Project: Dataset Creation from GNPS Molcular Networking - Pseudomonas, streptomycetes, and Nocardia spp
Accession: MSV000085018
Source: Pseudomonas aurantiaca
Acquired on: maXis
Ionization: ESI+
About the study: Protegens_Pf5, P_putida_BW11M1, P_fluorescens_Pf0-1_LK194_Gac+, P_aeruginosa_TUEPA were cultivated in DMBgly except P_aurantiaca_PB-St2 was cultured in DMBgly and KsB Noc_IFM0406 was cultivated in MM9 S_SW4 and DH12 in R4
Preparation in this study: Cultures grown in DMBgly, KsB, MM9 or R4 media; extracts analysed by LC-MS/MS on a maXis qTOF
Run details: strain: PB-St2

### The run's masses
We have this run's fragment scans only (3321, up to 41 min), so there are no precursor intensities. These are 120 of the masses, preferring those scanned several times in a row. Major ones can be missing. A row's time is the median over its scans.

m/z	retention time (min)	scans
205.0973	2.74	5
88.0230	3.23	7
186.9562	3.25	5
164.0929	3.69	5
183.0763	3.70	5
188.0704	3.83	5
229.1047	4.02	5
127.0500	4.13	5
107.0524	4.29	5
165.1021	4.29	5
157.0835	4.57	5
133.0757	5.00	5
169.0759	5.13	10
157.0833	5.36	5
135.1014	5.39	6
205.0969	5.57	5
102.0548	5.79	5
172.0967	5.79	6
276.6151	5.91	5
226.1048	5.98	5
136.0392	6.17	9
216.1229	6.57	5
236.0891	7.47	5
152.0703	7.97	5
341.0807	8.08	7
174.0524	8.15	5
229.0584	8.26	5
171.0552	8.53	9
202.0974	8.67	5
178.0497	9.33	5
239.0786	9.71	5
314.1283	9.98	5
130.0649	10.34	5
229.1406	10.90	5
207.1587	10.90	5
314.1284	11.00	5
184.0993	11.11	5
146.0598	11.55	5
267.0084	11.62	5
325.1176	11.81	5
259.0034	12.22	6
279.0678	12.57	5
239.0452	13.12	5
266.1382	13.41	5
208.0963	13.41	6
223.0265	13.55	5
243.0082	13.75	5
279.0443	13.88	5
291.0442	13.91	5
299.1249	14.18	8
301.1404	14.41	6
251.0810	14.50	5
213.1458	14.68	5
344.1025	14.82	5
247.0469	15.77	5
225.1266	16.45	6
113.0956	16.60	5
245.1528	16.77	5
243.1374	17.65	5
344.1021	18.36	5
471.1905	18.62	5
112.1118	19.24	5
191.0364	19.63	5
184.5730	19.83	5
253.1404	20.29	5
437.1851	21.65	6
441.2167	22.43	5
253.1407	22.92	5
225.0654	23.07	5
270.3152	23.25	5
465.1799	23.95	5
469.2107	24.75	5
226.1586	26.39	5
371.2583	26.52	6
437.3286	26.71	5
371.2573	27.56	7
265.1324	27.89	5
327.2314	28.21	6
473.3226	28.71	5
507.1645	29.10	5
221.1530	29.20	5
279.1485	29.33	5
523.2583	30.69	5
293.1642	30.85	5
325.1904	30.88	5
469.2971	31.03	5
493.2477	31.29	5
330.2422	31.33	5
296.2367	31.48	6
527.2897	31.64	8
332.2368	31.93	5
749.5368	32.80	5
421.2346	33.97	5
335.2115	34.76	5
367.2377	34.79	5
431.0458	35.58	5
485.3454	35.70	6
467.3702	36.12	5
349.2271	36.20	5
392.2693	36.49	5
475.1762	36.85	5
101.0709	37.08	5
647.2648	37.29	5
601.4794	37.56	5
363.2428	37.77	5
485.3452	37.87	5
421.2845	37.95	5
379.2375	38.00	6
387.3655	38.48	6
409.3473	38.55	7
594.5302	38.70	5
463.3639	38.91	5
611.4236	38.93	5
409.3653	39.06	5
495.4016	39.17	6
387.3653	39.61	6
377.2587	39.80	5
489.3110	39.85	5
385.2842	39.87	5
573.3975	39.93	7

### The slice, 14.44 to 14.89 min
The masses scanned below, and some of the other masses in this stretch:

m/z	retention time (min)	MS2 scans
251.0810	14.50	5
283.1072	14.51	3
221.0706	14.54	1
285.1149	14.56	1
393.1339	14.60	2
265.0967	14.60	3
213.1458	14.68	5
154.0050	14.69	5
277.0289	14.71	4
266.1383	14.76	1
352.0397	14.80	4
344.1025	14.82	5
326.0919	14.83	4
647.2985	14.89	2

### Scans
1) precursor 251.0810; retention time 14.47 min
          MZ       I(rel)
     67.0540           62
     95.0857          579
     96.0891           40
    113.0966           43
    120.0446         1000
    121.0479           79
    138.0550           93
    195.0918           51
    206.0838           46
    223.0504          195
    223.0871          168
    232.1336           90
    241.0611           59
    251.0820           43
The ion is C15H11N2O2+.
Peak assignments:
  251.0820 precursor
  223.0871 C14H11N2O+ loss of CO
  223.0504 C13H7N2O2+ loss of C2H4
  195.0918 C13H11N2+ loss of C2O2
  120.0446 C7H6NO+

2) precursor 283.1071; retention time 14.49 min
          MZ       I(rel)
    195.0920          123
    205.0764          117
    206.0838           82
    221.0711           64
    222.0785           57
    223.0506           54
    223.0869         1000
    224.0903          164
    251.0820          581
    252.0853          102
Likely formula C16H14N2O3 ([M+H]+, ion C16H15N2O3+).
Chance of each structure for C16H14N2O3 [M+H]+:
  Saphenic acid methyl ester, COC(=O)c1cccc2nc3c(C(C)O)cccc3nc12, p=9%
  COC(=O)c1c2n(c(=O)c3[nH]c4ccccc4c13)CCC2, p=4%
  not listed, p=87%
Peak assignments:
  251.0820 C15H11N2O2+ loss of CH4O
  223.0869 C14H11N2O+ loss of C2H4O2
  223.0506 C13H7N2O2+ loss of C3H8O
  221.0711 C14H9N2O+ loss of C2H6O2
  205.0764 C14H9N2+ loss of C2H6O3
  195.0920 C13H11N2+ loss of C3H4O3

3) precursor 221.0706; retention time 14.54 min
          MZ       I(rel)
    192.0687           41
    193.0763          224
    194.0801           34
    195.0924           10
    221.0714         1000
Likely formula C14H8N2O ([M+H]+, ion C14H9N2O+).
Peak assignments:
  221.0714 precursor
  193.0763 C13H9N2+ loss of CO
  192.0687 C13H8N2+•

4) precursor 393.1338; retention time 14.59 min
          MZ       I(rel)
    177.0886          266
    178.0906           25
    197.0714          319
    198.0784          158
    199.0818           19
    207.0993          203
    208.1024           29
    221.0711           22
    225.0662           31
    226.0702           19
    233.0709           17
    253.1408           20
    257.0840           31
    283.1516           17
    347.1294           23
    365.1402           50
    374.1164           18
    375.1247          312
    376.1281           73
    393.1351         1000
Ion formula probably C24H17N4O2+. Likely class: Diazanaphthalenes.
Peak assignments:
  393.1351 precursor
  375.1247 C24H15N4O+ loss of H2O
  365.1402 C23H17N4O+ loss of CO
  347.1294 C23H15N4+ loss of CH2O2
  233.0709 C15H9N2O+
  225.0662 C13H9N2O2+
  221.0711 C14H9N2O+
  198.0784 C12H10N2O+•
  197.0714 C12H9N2O+

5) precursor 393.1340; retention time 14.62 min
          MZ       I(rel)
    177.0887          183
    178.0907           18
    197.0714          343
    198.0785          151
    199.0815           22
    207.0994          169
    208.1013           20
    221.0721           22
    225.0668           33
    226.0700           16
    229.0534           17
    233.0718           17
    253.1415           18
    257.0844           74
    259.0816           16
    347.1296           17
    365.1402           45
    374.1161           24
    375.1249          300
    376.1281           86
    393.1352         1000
Ion formula probably C24H17N4O2+.
Peak assignments:
  393.1352 precursor
  375.1249 C24H15N4O+ loss of H2O
  365.1402 C23H17N4O+ loss of CO
  347.1296 C23H15N4+ loss of CH2O2
  233.0718 C15H9N2O+
  225.0668 C13H9N2O2+
  221.0721 C14H9N2O+
  198.0785 C12H10N2O+•
  197.0714 C12H9N2O+

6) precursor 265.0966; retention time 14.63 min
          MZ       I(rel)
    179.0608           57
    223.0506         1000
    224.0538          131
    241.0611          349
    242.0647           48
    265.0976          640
Likely formula C16H12N2O2 ([M+H]+, ion C16H13N2O2+).
Peak assignments:
  265.0976 precursor
  223.0506 C13H7N2O2+ loss of C3H6
  179.0608 C12H7N2+ loss of C4H6O2

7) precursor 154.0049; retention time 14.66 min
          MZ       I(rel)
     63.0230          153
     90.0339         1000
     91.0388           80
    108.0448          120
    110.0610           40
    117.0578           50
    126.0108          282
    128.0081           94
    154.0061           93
The ion is C7H5ClNO+.
Peak assignments:
  154.0061 precursor
  126.0108 C6H5ClN+ loss of CO
  90.0339 C6H4N+ loss of CHClO
  63.0230 C5H3+ loss of C2H2ClNO

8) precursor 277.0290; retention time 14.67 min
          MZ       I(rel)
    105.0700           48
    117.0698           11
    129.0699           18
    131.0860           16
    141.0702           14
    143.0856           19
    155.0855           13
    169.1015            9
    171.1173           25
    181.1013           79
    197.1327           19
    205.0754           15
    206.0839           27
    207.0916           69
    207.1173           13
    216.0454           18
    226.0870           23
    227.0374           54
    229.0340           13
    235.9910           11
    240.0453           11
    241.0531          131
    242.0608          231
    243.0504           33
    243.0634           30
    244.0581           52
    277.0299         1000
Likely formula C14H10Cl2N2 ([M+H]+, ion C14H11Cl2N2+).
Peak assignments:
  277.0299 precursor
  242.0608 C14H11ClN2+•
  241.0531 C14H10ClN2+ loss of HCl
  227.0374 C13H8ClN2+ loss of CH3Cl
  207.0916 C14H11N2+ loss of Cl2
  155.0855 C12H11+
  143.0856 C11H11+
  141.0702 C11H9+
  131.0860 C10H11+
  129.0699 C10H9+
  117.0698 C9H9+
  105.0700 C8H9+

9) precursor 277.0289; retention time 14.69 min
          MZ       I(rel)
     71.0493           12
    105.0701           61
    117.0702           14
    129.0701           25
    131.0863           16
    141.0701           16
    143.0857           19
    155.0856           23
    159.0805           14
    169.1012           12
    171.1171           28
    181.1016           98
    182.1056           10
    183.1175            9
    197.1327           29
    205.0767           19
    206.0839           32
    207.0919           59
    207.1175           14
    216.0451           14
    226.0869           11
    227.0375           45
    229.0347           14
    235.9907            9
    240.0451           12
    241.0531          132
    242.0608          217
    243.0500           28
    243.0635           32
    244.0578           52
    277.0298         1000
Likely formula C14H10Cl2N2 ([M+H]+, ion C14H11Cl2N2+).
Peak assignments:
  277.0298 precursor
  242.0608 C14H11ClN2+•
  241.0531 C14H10ClN2+ loss of HCl
  227.0375 C13H8ClN2+ loss of CH3Cl
  207.0919 C14H11N2+ loss of Cl2
  155.0856 C12H11+
  143.0857 C11H11+
  141.0701 C11H9+
  131.0863 C10H11+
  129.0701 C10H9+
  117.0702 C9H9+
  105.0701 C8H9+

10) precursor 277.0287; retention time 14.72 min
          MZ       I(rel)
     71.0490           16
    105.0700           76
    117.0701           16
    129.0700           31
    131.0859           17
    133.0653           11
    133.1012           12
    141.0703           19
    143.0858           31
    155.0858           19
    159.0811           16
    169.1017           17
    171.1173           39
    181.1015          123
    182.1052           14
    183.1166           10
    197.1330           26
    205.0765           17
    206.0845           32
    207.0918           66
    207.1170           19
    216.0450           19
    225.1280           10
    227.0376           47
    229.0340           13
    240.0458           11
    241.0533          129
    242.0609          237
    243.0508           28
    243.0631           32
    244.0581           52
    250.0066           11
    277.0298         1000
Likely formula C14H10Cl2N2 ([M+H]+, ion C14H11Cl2N2+).
Peak assignments:
  277.0298 precursor
  242.0609 C14H11ClN2+•
  241.0533 C14H10ClN2+ loss of HCl
  227.0376 C13H8ClN2+ loss of CH3Cl
  207.0918 C14H11N2+ loss of Cl2
  155.0858 C12H11+
  143.0858 C11H11+
  141.0703 C11H9+
  131.0859 C10H11+
  129.0700 C10H9+
  117.0701 C9H9+
  105.0700 C8H9+

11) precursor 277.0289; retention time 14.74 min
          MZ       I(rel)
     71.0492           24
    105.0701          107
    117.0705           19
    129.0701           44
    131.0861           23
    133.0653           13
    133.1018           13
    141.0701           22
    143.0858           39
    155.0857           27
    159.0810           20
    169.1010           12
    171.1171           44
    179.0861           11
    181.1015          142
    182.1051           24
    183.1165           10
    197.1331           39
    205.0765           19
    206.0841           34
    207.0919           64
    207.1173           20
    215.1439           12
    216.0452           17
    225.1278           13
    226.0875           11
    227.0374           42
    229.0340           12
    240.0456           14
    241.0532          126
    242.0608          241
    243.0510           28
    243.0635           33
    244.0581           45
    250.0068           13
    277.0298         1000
Likely formula C14H10Cl2N2 ([M+H]+, ion C14H11Cl2N2+).
Peak assignments:
  277.0298 precursor
  242.0608 C14H11ClN2+•
  241.0532 C14H10ClN2+ loss of HCl
  227.0374 C13H8ClN2+ loss of CH3Cl
  207.0919 C14H11N2+ loss of Cl2
  179.0861 C14H11+ loss of Cl2N2
  155.0857 C12H11+
  143.0858 C11H11+
  141.0701 C11H9+
  131.0861 C10H11+
  129.0701 C10H9+
  117.0705 C9H9+
  105.0701 C8H9+

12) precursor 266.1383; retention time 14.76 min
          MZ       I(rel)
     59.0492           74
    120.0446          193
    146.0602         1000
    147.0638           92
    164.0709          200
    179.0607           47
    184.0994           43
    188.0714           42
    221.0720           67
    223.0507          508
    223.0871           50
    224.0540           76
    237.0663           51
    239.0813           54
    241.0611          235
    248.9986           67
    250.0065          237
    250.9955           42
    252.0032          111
The ion is C14H20NO4+.
Peak assignments:
  188.0714 C11H10NO2+
  164.0709 C9H10NO2+
  146.0602 C9H8NO+
  120.0446 C7H6NO+
  59.0492 C3H7O+

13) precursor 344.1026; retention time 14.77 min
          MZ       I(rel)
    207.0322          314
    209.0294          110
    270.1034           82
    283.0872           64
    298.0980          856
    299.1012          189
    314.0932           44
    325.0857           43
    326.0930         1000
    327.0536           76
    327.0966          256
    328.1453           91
Likely formula C20H13N3O3 ([M+H]+, ion C20H14N3O3+). This scan alone may not settle the call.
Peak assignments:
  326.0930 C20H12N3O2+ loss of H2O
  314.0932 C19H12N3O2+ loss of CH2O
  298.0980 C19H12N3O+ loss of CH2O2
  283.0872 C19H11N2O+ loss of CH3NO2
  270.1034 C18H12N3+ loss of C2H2O3

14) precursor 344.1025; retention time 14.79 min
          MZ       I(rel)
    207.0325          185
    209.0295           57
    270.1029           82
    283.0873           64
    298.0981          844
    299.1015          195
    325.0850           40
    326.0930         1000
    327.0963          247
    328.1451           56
Likely formula C20H13N3O3 ([M+H]+, ion C20H14N3O3+). This scan alone may not settle the call.
Peak assignments:
  326.0930 C20H12N3O2+ loss of H2O
  298.0981 C19H12N3O+ loss of CH2O2
  283.0873 C19H11N2O+ loss of CH3NO2
  270.1029 C18H12N3+ loss of C2H2O3

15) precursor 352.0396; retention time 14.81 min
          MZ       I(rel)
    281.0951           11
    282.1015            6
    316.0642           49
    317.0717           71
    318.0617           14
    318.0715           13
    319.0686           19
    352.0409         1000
Likely formula C19H11Cl2N3 ([M+H]+, ion C19H12Cl2N3+).
Chance of each structure for C19H11Cl2N3 [M+H]+:
  Cc1cc(-c2ccc(Cl)c(Cl)c2)n2c(nc3ccccc32)c1C#N, p=9%
  Clc1ccc2[nH]cc(-c3nccc4c3[nH]c3ccc(Cl)cc34)c2c1 (in silico), p=9%
  Clc1ccc2c(-c3nccc4c3[nH]c3ccc(Cl)cc34)c[nH]c2c1 (in silico), p=5%
  not listed, p=77%
Peak assignments:
  352.0409 precursor
  317.0717 C19H12ClN3+•
  316.0642 C19H11ClN3+ loss of HCl
  282.1015 C19H12N3+ loss of Cl2

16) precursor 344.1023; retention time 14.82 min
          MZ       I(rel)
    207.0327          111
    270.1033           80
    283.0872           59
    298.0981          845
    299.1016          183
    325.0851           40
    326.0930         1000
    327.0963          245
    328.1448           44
Likely formula C20H13N3O3 ([M+H]+, ion C20H14N3O3+). This scan alone may not settle the call.
Peak assignments:
  326.0930 C20H12N3O2+ loss of H2O
  298.0981 C19H12N3O+ loss of CH2O2
  283.0872 C19H11N2O+ loss of CH3NO2
  270.1033 C18H12N3+ loss of C2H2O3

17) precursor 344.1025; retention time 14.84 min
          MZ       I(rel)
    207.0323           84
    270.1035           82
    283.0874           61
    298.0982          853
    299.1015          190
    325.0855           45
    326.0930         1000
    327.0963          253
Likely formula C20H13N3O3 ([M+H]+, ion C20H14N3O3+).
Peak assignments:
  326.0930 C20H12N3O2+ loss of H2O
  298.0982 C19H12N3O+ loss of CH2O2
  283.0874 C19H11N2O+ loss of CH3NO2
  270.1035 C18H12N3+ loss of C2H2O3

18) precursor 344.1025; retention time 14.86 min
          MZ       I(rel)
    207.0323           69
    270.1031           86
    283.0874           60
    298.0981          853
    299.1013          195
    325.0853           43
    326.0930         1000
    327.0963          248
Likely formula C20H13N3O3 ([M+H]+, ion C20H14N3O3+). This scan alone may not settle the call.
Peak assignments:
  326.0930 C20H12N3O2+ loss of H2O
  298.0981 C19H12N3O+ loss of CH2O2
  283.0874 C19H11N2O+ loss of CH3NO2
  270.1031 C18H12N3+ loss of C2H2O3

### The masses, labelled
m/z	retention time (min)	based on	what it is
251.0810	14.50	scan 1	C15H11N2O2+
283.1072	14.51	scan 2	probably C16H14N2O3 [M+H]+
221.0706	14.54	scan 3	probably C14H8N2O [M+H]+
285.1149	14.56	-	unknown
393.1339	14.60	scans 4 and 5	tentatively C24H17N4O2+
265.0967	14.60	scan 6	probably C16H12N2O2 [M+H]+
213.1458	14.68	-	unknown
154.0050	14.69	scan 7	C7H5ClNO+
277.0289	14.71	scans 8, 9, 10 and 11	probably C14H10Cl2N2 [M+H]+
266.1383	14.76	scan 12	C14H20NO4+
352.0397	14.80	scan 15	probably C19H11Cl2N3 [M+H]+
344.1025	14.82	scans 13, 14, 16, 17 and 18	probably C20H13N3O3 [M+H]+
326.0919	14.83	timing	probably [M+H-H2O]+ of the molecule that gives 344.1025 (C20H13N3O3)
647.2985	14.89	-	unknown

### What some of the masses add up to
- At 14.82 min, 2 masses probably come from one molecule, C20H13N3O3: 344.1025 [M+H]+ and 326.0919 [M+H-H2O]+.